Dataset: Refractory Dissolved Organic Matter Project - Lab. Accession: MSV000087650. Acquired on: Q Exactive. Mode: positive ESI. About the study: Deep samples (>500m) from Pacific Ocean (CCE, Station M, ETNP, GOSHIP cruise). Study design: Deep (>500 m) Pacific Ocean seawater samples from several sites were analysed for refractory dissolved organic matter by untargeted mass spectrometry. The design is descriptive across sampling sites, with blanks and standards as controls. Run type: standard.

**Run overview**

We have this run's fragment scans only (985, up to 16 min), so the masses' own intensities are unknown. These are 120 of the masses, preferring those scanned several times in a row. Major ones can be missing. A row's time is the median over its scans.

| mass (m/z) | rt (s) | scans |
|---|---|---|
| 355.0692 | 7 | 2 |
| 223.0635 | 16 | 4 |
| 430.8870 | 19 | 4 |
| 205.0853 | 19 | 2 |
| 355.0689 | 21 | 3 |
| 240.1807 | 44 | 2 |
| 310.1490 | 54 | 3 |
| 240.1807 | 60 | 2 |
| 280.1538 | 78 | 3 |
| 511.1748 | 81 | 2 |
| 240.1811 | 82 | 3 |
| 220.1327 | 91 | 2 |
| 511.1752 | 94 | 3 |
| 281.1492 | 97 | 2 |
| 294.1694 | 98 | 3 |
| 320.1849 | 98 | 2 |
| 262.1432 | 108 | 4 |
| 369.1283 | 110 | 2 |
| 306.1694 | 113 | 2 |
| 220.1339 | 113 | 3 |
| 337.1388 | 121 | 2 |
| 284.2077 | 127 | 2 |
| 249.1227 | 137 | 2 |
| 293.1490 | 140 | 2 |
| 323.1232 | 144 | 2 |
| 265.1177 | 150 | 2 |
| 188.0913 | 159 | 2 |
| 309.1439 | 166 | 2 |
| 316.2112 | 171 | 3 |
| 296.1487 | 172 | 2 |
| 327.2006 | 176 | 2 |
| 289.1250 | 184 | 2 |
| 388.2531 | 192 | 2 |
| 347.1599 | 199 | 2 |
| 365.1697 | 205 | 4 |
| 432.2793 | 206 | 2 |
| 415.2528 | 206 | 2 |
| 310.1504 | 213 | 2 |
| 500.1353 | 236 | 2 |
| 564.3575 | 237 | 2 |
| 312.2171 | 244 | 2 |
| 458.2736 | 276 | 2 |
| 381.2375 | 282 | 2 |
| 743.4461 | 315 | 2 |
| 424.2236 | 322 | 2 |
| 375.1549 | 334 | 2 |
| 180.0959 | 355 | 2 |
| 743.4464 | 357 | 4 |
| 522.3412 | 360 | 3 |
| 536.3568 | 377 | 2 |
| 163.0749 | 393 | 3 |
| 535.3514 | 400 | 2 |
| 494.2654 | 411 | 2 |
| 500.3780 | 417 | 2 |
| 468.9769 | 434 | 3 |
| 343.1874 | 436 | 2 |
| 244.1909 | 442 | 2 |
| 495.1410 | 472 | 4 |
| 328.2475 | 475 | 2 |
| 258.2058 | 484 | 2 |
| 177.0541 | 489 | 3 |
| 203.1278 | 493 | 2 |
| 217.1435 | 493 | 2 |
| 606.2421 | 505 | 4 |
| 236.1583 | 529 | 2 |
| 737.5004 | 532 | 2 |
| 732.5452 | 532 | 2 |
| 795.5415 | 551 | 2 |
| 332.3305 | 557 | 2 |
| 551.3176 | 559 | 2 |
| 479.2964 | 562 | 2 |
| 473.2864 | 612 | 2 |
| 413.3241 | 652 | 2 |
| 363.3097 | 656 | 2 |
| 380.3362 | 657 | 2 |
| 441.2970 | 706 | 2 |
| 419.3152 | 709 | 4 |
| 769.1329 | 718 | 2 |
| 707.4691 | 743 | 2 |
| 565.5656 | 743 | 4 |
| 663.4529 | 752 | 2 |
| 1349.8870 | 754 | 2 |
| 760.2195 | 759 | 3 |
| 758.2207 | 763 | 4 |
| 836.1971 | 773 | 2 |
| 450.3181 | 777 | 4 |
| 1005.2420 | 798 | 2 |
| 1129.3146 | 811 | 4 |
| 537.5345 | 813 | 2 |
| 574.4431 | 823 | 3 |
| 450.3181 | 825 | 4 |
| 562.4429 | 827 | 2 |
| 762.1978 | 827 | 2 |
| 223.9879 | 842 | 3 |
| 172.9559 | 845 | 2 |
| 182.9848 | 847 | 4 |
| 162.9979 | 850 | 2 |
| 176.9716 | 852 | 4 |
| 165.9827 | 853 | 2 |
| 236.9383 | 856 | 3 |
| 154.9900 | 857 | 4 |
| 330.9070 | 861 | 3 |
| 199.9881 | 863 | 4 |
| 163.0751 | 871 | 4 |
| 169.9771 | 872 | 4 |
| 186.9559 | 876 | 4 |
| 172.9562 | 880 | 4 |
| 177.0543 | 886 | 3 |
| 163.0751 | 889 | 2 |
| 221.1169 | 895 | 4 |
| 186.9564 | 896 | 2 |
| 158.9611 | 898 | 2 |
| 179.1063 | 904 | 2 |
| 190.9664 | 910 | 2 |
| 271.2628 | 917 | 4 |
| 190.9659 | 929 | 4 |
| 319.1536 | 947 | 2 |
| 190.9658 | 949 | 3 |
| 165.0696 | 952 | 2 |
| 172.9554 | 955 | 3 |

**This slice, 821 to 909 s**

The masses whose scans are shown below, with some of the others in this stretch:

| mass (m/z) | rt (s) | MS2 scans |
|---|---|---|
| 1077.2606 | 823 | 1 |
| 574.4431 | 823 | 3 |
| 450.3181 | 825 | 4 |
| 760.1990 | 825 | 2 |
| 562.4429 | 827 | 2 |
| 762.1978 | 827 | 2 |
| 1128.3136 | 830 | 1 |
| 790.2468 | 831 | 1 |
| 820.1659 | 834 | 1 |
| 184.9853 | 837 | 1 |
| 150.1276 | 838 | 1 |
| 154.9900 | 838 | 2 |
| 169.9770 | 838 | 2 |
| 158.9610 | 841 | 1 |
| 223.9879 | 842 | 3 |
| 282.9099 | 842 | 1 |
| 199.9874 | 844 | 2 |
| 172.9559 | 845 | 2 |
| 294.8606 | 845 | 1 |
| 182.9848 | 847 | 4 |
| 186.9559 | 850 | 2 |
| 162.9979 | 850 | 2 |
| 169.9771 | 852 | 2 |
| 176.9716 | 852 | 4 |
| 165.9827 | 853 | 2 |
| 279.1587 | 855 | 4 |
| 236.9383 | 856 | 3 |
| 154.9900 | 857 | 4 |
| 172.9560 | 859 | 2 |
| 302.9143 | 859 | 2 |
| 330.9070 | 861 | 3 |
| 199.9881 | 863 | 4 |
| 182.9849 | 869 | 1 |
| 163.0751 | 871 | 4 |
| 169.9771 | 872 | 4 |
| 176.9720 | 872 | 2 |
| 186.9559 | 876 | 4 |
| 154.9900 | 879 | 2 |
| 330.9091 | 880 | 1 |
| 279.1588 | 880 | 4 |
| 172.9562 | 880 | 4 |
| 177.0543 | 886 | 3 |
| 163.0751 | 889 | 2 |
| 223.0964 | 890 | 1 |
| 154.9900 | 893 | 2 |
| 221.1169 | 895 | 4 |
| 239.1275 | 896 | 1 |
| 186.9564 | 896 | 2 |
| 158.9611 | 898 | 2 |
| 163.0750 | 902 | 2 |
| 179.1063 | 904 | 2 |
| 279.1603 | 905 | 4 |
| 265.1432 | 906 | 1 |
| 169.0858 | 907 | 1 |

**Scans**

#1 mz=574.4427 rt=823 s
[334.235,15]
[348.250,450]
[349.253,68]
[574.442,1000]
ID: Tentatively CCCCC=CCCCCCCCC(=O)OC(CCCCCCCC)CCCCCCCC(=O)NCC(=O)O or a related isomer (C33H61NO5, [M+Na]+). (p = 0.52). Class: Carboxylic acids and derivatives.
Fragment ions: 348.250 C19H35NNaO3+; 574.442 C33H61NNaO5+ precursor
Possible structures for C33H61NO5 [M+Na]+ (probability): CCCCC=CCCCCCCCC(=O)OC(CCCCCCCC)CCCCCCCC(=O)NCC(=O)O 0.20; CC(C)CCCCCCC=CCCC(=O)OC(CCCCCCCCCCCC(C)C)CC(=O)NCC(=O)O (in silico) 0.08; not listed 0.72

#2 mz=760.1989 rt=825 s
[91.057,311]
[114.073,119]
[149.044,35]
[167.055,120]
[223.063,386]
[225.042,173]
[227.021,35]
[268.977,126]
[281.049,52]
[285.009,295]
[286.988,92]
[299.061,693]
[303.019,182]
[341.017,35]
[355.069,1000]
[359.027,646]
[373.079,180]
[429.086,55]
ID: Reads as siloxane background ion. (p = 0.95)

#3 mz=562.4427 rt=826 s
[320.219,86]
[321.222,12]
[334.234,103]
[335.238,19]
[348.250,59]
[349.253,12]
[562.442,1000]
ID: C32H61NNaO5+; most likely C32H61NO5 as [M+Na]+. No structure assigned. (p = 0.97). Class: Carboxylic acids and derivatives.
Fragment ions: 320.219 C17H31NNaO3+; 334.234 C18H33NNaO3+; 348.250 C19H35NNaO3+; 562.442 C32H61NNaO5+ precursor
Possible structures for C32H61NO5 [M+Na]+ (probability): 2-(8-tetradecanoyloxyhexadecanoylamino)acetic acid, CCCCCCCCCCCCCC(=O)OC(CCCCCCCC)CCCCCCC(=O)NCC(=O)O 0.14; CC(C)CCCCCCCCCCC(=O)OC(CCCCCCCCCCC(C)C)CC(=O)NCC(=O)O 0.07; CCCCCCCCCCCCCC(=O)OC(CCCCCCCCCCCCC)CC(=O)NCC(=O)O (in silico) 0.06; not listed 0.73

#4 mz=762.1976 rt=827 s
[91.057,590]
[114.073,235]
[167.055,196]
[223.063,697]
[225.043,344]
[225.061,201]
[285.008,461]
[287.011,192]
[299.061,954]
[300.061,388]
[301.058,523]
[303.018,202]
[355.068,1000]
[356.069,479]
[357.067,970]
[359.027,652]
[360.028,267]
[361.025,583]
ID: Reads as siloxane background ion. (p = 0.95)

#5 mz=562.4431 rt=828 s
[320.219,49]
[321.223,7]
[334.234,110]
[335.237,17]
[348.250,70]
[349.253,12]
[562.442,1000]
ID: C32H61NNaO5+; most likely C32H61NO5 as [M+Na]+. No structure assigned. (p = 0.98). Class: Carboxylic acids and derivatives.
Fragment ions: 320.219 C17H31NNaO3+; 334.234 C18H33NNaO3+; 348.250 C19H35NNaO3+; 562.442 C32H61NNaO5+ precursor
Possible structures for C32H61NO5 [M+Na]+ (probability): 2-(8-tetradecanoyloxyhexadecanoylamino)acetic acid, CCCCCCCCCCCCCC(=O)OC(CCCCCCCC)CCCCCCC(=O)NCC(=O)O 0.14; CC(C)CCCCCCCCCCC(=O)OC(CCCCCCCCCCC(C)C)CC(=O)NCC(=O)O 0.07; CCCCCCCCCCCCCC(=O)OC(CCCCCCCCCCCCC)CC(=O)NCC(=O)O (in silico) 0.06; not listed 0.73

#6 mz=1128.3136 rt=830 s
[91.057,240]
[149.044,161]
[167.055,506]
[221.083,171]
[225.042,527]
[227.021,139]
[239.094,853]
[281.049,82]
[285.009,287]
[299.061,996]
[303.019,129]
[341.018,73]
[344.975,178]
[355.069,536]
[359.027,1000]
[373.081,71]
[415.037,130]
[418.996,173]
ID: Reads as siloxane background ion. (p = 0.95)

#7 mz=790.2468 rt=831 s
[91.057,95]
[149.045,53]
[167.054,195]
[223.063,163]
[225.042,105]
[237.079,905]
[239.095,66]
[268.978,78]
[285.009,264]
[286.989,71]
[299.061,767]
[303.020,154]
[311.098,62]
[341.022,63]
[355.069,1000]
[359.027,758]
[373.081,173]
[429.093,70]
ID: Reads as siloxane background ion. (p = 0.95)

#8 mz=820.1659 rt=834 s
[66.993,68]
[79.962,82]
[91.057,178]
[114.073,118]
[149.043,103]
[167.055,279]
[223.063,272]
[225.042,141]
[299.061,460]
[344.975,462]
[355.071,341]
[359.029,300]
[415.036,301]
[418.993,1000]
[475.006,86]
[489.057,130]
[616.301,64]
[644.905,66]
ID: Reads as siloxane background ion. (p = 0.95)

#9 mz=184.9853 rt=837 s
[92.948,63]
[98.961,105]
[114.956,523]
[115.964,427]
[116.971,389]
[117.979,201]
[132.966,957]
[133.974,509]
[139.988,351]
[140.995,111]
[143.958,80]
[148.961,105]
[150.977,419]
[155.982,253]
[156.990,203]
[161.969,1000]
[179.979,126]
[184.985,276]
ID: Reads as inorganic or metal-containing ion. (p = 0.80)

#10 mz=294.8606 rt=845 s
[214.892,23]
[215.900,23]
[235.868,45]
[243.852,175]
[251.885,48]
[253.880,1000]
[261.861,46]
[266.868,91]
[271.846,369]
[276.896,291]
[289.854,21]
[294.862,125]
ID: Reads as inorganic or metal-containing ion. (p = 0.80)

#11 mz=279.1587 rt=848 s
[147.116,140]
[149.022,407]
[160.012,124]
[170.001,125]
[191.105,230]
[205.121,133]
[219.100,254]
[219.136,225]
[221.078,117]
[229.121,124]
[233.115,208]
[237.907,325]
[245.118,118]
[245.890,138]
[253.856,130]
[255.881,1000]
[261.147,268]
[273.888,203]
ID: Best ion formula, uncertain: C16H23O4+.

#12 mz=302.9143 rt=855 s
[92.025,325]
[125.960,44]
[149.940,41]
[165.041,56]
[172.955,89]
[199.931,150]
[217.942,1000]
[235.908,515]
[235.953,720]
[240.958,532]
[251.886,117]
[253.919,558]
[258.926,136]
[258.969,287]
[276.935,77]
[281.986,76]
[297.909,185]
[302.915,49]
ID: Reads as inorganic or metal-containing ion. (p = 0.80)

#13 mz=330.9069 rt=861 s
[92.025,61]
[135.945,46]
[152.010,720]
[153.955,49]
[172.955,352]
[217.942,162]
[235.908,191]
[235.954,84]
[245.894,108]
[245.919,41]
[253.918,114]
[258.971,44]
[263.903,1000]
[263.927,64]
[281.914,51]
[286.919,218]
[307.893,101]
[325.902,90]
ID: Reads as inorganic or metal-containing ion. (p = 0.80)

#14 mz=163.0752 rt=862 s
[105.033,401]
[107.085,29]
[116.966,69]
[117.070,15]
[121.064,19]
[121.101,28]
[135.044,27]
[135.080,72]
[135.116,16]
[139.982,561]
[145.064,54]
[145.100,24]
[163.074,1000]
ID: The ion is C10H11O2+.

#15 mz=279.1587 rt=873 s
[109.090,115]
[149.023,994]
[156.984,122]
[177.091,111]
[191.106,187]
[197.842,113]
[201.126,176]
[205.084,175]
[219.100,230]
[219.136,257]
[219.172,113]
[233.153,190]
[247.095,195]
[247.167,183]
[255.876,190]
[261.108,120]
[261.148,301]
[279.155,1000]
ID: The ion is C16H23O4+. (p = 0.98). Class: Benzene and substituted derivatives.
Fragment ions: 149.023 C8H5O3+ loss of C8H18O; 177.091 C11H13O2+ loss of C5H10O2; 191.106 C12H15O2+ loss of C4H8O2; 201.126 C14H17O+ loss of C2H6O3; 219.100 C13H15O3+ loss of C3H8O; 219.136 C14H19O2+ loss of C2H4O2; 233.153 C15H21O2+ loss of CH2O2; 261.148 C16H21O3+ loss of H2O; 279.155 C16H23O4+ precursor
Possible structures for C16H22O4 [M+H]+ (probability): Dibutyl phthalate, CCCCOC(=O)c1ccccc1C(=O)OCCCC 0.43; not listed 0.57

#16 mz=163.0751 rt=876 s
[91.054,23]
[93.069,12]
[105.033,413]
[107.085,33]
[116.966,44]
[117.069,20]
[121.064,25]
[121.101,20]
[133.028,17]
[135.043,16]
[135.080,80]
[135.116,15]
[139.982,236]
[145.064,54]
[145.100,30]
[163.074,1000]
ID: The ion is C10H11O2+. (p = 1.00).
Fragment ions: 91.054 C7H7+ loss of C3H4O2; 105.033 C7H5O+ loss of C3H6O; 107.085 C8H11+ loss of C2O2; 117.069 C9H9+ loss of CH2O2; 121.064 C8H9O+ loss of C2H2O; 133.028 C8H5O2+ loss of C2H6; 135.080 C9H11O+ loss of CO; 145.064 C10H9O+ loss of H2O; 163.074 C10H11O2+ precursor
Possible structures for C10H10O2 [M+H]+ (probability): Allyl benzoate, C=CCOC(=O)c1ccccc1 0.28; Benzoylacetone, CC(=O)CC(=O)c1ccccc1 0.17; not listed 0.55

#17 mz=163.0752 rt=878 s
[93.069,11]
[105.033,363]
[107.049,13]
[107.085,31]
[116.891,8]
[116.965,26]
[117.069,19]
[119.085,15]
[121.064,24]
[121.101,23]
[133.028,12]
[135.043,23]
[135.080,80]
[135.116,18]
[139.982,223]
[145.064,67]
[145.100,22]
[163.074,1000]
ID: The ion is C10H11O2+. (p = 1.00).
Fragment ions: 105.033 C7H5O+ loss of C3H6O; 107.085 C8H11+ loss of C2O2; 117.069 C9H9+ loss of CH2O2; 119.085 C9H11+ loss of CO2; 121.064 C8H9O+ loss of C2H2O; 135.043 C8H7O2+ loss of C2H4; 135.080 C9H11O+ loss of CO; 145.064 C10H9O+ loss of H2O; 163.074 C10H11O2+ precursor
Possible structures for C10H10O2 [M+H]+ (probability): Allyl benzoate, C=CCOC(=O)c1ccccc1 0.28; Benzoylacetone, CC(=O)CC(=O)c1ccccc1 0.17; not listed 0.55

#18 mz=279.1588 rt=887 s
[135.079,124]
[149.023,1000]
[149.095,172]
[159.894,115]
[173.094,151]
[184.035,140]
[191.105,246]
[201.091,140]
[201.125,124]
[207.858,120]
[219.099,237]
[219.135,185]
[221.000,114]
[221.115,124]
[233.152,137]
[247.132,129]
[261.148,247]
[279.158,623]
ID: The ion is C16H23O4+. (p = 0.94). Class: Benzene and substituted derivatives.
Fragment ions: 135.079 C9H11O+ loss of C7H12O3; 149.023 C8H5O3+ loss of C8H18O; 149.095 C10H13O+ loss of C6H10O3; 191.105 C12H15O2+ loss of C4H8O2; 201.091 C13H13O2+; 233.152 C15H21O2+ loss of CH2O2; 247.132 C15H19O3+ loss of CH4O; 261.148 C16H21O3+ loss of H2O; 279.158 C16H23O4+ precursor

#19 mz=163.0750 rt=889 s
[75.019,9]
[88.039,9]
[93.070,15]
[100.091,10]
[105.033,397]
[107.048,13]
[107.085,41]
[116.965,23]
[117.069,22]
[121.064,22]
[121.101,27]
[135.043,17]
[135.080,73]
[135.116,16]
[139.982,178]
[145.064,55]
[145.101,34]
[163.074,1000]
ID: The ion is C10H11O2+. (p = 1.00).
Fragment ions: 105.033 C7H5O+ loss of C3H6O; 107.085 C8H11+ loss of C2O2; 117.069 C9H9+ loss of CH2O2; 121.064 C8H9O+ loss of C2H2O; 135.043 C8H7O2+ loss of C2H4; 135.080 C9H11O+ loss of CO; 145.064 C10H9O+ loss of H2O; 163.074 C10H11O2+ precursor
Possible structures for C10H10O2 [M+H]+ (probability): Allyl benzoate, C=CCOC(=O)c1ccccc1 0.14; Benzoylacetone, CC(=O)CC(=O)c1ccccc1 0.14; not listed 0.72

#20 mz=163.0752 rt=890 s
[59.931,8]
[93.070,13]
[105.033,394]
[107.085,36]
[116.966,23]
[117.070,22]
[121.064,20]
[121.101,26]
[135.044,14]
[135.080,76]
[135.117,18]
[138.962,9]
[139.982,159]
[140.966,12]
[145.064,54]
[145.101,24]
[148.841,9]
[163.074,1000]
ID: The ion is C10H11O2+. (p = 1.00).
Fragment ions: 105.033 C7H5O+ loss of C3H6O; 107.085 C8H11+ loss of C2O2; 117.070 C9H9+ loss of CH2O2; 121.064 C8H9O+ loss of C2H2O; 135.080 C9H11O+ loss of CO; 145.064 C10H9O+ loss of H2O; 163.074 C10H11O2+ precursor
Possible structures for C10H10O2 [M+H]+ (probability): Allyl benzoate, C=CCOC(=O)c1ccccc1 0.14; Benzoylacetone, CC(=O)CC(=O)c1ccccc1 0.14; not listed 0.72

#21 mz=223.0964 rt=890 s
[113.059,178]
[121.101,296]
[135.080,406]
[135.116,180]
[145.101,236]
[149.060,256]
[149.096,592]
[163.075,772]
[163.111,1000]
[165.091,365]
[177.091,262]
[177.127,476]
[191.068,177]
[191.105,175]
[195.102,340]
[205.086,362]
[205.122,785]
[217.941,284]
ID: C12H15O4+; most likely C12H14O4 as [M+H]+. No structure assigned. (p = 0.73).
Fragment ions: 113.059 C6H9O2+ loss of C6H6O2; 121.101 C9H13+ loss of C3H2O4; 135.080 C9H11O+ loss of C3H4O3; 135.116 C10H15+ loss of C2O4; 145.101 C11H13+ loss of CH2O4; 149.060 C9H9O2+ loss of C3H6O2; 149.096 C10H13O+ loss of C2H2O3; 163.075 C10H11O2+ loss of C2H4O2; 165.091 C10H13O2+ loss of C2H2O2; 177.091 C11H13O2+ loss of CH2O2; 195.102 C11H15O3+ loss of CO

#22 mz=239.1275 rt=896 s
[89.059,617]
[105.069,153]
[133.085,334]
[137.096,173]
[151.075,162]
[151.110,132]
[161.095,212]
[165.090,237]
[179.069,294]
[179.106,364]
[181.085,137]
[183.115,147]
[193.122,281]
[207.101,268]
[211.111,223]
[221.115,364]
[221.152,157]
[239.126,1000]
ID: C13H19O4+; most likely C13H18O4 as [M+H]+. No structure assigned. (p = 0.92).
Fragment ions: 89.059 C4H9O2+ loss of C9H10O2; 105.069 C8H9+ loss of C5H10O4; 133.085 C6H13O3+ loss of C7H6O; 137.096 C9H13O+ loss of C4H6O3; 151.075 C9H11O2+ loss of C4H8O2; 161.095 C11H13O+ loss of C2H6O3; 165.090 C10H13O2+ loss of C3H6O2; 179.069 C10H11O3+ loss of C3H8O; 179.106 C11H15O2+ loss of C2H4O2; 181.085 C10H13O3+ loss of C3H6O; 193.122 C12H17O2+ loss of CH2O2; 207.101 C12H15O3+ loss of CH4O; 221.115 C13H17O3+ loss of H2O; 239.126 C13H19O4+ precursor

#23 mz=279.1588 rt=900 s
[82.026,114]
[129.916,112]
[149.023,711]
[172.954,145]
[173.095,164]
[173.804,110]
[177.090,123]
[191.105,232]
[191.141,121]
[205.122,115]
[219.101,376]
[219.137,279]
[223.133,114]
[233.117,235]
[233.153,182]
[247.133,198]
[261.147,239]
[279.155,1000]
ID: C16H23O4+; most likely C16H22O4 as [M+H]+. No structure assigned. (p = 0.97).
Fragment ions: 149.023 C8H5O3+ loss of C8H18O; 173.095 C12H13O+ loss of C4H10O3; 177.090 C11H13O2+ loss of C5H10O2; 191.105 C12H15O2+ loss of C4H8O2; 205.122 C13H17O2+ loss of C3H6O2; 219.101 C13H15O3+ loss of C3H8O; 219.137 C14H19O2+ loss of C2H4O2; 223.133 C13H19O3+ loss of C3H4O; 233.117 C14H17O3+ loss of C2H6O; 233.153 C15H21O2+ loss of CH2O2; 247.133 C15H19O3+ loss of CH4O; 261.147 C16H21O3+ loss of H2O; 279.155 C16H23O4+ precursor
Possible structures for C16H22O4 [M+H]+ (probability): Dibutyl phthalate, CCCCOC(=O)c1ccccc1C(=O)OCCCC 0.26; not listed 0.74

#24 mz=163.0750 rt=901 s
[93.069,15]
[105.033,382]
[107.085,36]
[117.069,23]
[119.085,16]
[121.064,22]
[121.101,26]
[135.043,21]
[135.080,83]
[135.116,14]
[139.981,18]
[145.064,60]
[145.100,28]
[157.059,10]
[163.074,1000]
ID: The ion is C10H11O2+. (p = 1.00).
Fragment ions: 105.033 C7H5O+ loss of C3H6O; 107.085 C8H11+ loss of C2O2; 117.069 C9H9+ loss of CH2O2; 119.085 C9H11+ loss of CO2; 121.064 C8H9O+ loss of C2H2O; 135.043 C8H7O2+ loss of C2H4; 135.080 C9H11O+ loss of CO; 145.064 C10H9O+ loss of H2O; 163.074 C10H11O2+ precursor

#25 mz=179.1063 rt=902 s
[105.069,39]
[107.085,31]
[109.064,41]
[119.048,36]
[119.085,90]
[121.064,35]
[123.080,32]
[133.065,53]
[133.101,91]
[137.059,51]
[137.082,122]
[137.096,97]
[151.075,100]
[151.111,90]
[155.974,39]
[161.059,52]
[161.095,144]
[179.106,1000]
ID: The ion is C11H15O2+. (p = 1.00).
Fragment ions: 105.069 C8H9+ loss of C3H6O2; 107.085 C8H11+ loss of C3H4O2; 109.064 C7H9O+ loss of C4H6O; 119.048 C8H7O+ loss of C3H8O; 119.085 C9H11+ loss of C2H4O2; 121.064 C8H9O+ loss of C3H6O; 123.080 C8H11O+ loss of C3H4O; 133.065 C9H9O+ loss of C2H6O; 133.101 C10H13+ loss of CH2O2; 137.059 C8H9O2+ loss of C3H6; 137.096 C9H13O+ loss of C2H2O; 151.075 C9H11O2+ loss of C2H4; 151.111 C10H15O+ loss of CO; 161.095 C11H13O+ loss of H2O; 179.106 C11H15O2+ precursor

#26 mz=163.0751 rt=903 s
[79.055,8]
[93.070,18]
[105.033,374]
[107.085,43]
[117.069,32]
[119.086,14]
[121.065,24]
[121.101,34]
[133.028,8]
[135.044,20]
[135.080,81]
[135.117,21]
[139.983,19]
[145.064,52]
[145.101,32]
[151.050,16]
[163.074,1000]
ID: The ion is C10H11O2+. (p = 1.00).
Fragment ions: 93.070 C7H9+ loss of C3H2O2; 105.033 C7H5O+ loss of C3H6O; 107.085 C8H11+ loss of C2O2; 117.069 C9H9+ loss of CH2O2; 121.065 C8H9O+ loss of C2H2O; 135.044 C8H7O2+ loss of C2H4; 135.080 C9H11O+ loss of CO; 145.064 C10H9O+ loss of H2O; 163.074 C10H11O2+ precursor

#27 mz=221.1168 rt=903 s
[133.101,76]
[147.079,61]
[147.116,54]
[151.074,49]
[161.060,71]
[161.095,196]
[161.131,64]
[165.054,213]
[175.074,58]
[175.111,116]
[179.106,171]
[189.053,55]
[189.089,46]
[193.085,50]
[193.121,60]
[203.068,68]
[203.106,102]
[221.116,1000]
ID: The ion is C13H17O3+. (p = 1.00).
Fragment ions: 133.101 C10H13+ loss of C3H4O3; 147.079 C10H11O+ loss of C3H6O2; 147.116 C11H15+ loss of C2H2O3; 151.074 C9H11O2+ loss of C4H6O; 161.095 C11H13O+ loss of C2H4O2; 165.054 C9H9O3+ loss of C4H8; 175.074 C11H11O2+ loss of C2H6O; 175.111 C12H15O+ loss of CH2O2; 179.106 C11H15O2+ loss of C2H2O; 189.089 C12H13O2+ loss of CH4O; 193.085 C11H13O3+ loss of C2H4; 193.121 C12H17O2+ loss of CO; 203.106 C13H15O2+ loss of H2O; 221.116 C13H17O3+ precursor

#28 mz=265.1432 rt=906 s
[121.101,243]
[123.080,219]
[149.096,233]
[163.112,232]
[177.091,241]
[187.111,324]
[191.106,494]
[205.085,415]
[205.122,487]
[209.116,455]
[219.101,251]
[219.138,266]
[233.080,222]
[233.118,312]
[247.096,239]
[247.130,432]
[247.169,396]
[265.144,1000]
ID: The ion is C15H21O4+. (p = 0.97).
Fragment ions: 121.101 C9H13+ loss of C6H8O4; 123.080 C8H11O+ loss of C7H10O3; 149.096 C10H13O+ loss of C5H8O3; 177.091 C11H13O2+ loss of C4H8O2; 187.111 C13H15O+ loss of C2H6O3; 191.106 C12H15O2+ loss of C3H6O2; 205.085 C12H13O3+ loss of C3H8O; 205.122 C13H17O2+ loss of C2H4O2; 209.116 C12H17O3+ loss of C3H4O; 219.101 C13H15O3+ loss of C2H6O; 219.138 C14H19O2+ loss of CH2O2; 265.144 C15H21O4+ precursor

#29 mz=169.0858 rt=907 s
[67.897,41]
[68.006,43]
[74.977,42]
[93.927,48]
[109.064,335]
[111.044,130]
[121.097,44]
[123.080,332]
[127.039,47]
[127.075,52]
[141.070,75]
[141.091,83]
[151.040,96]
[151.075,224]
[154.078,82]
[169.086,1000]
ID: C9H13O3+; most likely C9H12O3 as [M+H]+. No structure assigned. (p = 0.81).
Fragment ions: 109.064 C7H9O+ loss of C2H4O2; 111.044 C6H7O2+ loss of C3H6O; 123.080 C8H11O+ loss of CH2O2; 127.039 C6H7O3+ loss of C3H6; 127.075 C7H11O2+ loss of C2H2O; 141.091 C8H13O2+ loss of CO; 151.075 C9H11O2+ loss of H2O; 169.086 C9H13O3+ precursor
Possible structures for C9H12O3 [M+H]+ (probability): 3-methyl-2-(3-oxobutyl)-2H-furan-5-one, CC(=O)CCC1OC(=O)C=C1C 0.11; 3,5-dimethyl-5-(2-oxopropyl)furan-2-one, CC(=O)CC1(C)C=C(C)C(=O)O1 0.04; 8-oxaspiro[4.5]decane-7,9-dione, O=C1CC2(CCCC2)CC(=O)O1 0.03; not listed 0.82

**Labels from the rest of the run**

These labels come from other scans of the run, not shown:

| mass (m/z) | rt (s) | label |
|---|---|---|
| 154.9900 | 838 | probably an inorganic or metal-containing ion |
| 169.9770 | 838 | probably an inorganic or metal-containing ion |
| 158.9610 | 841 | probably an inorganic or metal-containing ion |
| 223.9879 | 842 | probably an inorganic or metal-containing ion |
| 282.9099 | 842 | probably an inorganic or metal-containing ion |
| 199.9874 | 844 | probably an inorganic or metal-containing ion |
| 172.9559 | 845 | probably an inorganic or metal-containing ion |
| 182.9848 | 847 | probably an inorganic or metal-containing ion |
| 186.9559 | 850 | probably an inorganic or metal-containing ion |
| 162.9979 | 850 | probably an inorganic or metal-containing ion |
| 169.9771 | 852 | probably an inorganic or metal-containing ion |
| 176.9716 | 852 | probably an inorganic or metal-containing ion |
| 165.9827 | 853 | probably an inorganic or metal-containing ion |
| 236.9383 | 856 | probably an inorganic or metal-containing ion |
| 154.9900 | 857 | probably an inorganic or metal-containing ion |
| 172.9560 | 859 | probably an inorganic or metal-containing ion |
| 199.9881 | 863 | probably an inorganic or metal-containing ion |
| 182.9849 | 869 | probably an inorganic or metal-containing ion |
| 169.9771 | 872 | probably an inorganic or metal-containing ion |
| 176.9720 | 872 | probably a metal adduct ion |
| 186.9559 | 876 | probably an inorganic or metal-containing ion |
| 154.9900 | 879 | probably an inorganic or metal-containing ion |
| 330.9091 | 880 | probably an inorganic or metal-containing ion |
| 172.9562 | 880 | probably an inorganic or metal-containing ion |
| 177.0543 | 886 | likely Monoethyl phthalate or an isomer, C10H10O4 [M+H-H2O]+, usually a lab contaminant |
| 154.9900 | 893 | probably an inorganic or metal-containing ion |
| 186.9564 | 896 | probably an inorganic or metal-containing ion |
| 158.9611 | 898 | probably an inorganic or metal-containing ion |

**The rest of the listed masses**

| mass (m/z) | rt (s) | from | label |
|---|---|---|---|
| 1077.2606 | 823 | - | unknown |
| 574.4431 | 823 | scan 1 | tentatively CCCCC=CCCCCCCCC(=O)OC(CCCCCCCC)CCCCCCCC(=O)NCC(=O)O or an isomer, C33H61NO5 [M+Na]+ |
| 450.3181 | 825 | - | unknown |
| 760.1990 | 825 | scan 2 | probably a siloxane background ion |
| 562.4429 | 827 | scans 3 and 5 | probably C32H61NO5 [M+Na]+ |
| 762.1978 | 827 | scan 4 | probably a siloxane background ion |
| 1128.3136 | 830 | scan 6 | probably a siloxane background ion |
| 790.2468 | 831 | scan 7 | probably a siloxane background ion |
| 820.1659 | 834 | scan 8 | probably a siloxane background ion |
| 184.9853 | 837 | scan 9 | probably an inorganic or metal-containing ion |
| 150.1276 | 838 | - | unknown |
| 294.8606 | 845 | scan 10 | probably an inorganic or metal-containing ion |
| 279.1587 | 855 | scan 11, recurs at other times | tentatively C16H23O4+ (perhaps background, or a peak's tail) |
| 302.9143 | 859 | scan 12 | probably an inorganic or metal-containing ion |
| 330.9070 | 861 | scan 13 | probably an inorganic or metal-containing ion |
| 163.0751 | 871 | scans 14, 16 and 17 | probably C10H11O2+ |
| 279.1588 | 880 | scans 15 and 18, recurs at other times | C16H23O4+ (perhaps background, or a peak's tail) |
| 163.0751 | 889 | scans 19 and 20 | C10H11O2+ |
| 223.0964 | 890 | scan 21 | probably C12H14O4 [M+H]+ |
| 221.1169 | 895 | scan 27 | C13H17O3+ |
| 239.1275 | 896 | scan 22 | probably C13H18O4 [M+H]+ |
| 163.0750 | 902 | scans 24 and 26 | C10H11O2+ |
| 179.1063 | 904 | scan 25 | C11H15O2+ |
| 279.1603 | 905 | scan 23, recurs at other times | probably C16H22O4 [M+H]+ (perhaps background, or a peak's tail) |
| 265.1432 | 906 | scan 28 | C15H21O4+ |
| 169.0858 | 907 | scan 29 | probably C9H12O3 [M+H]+ |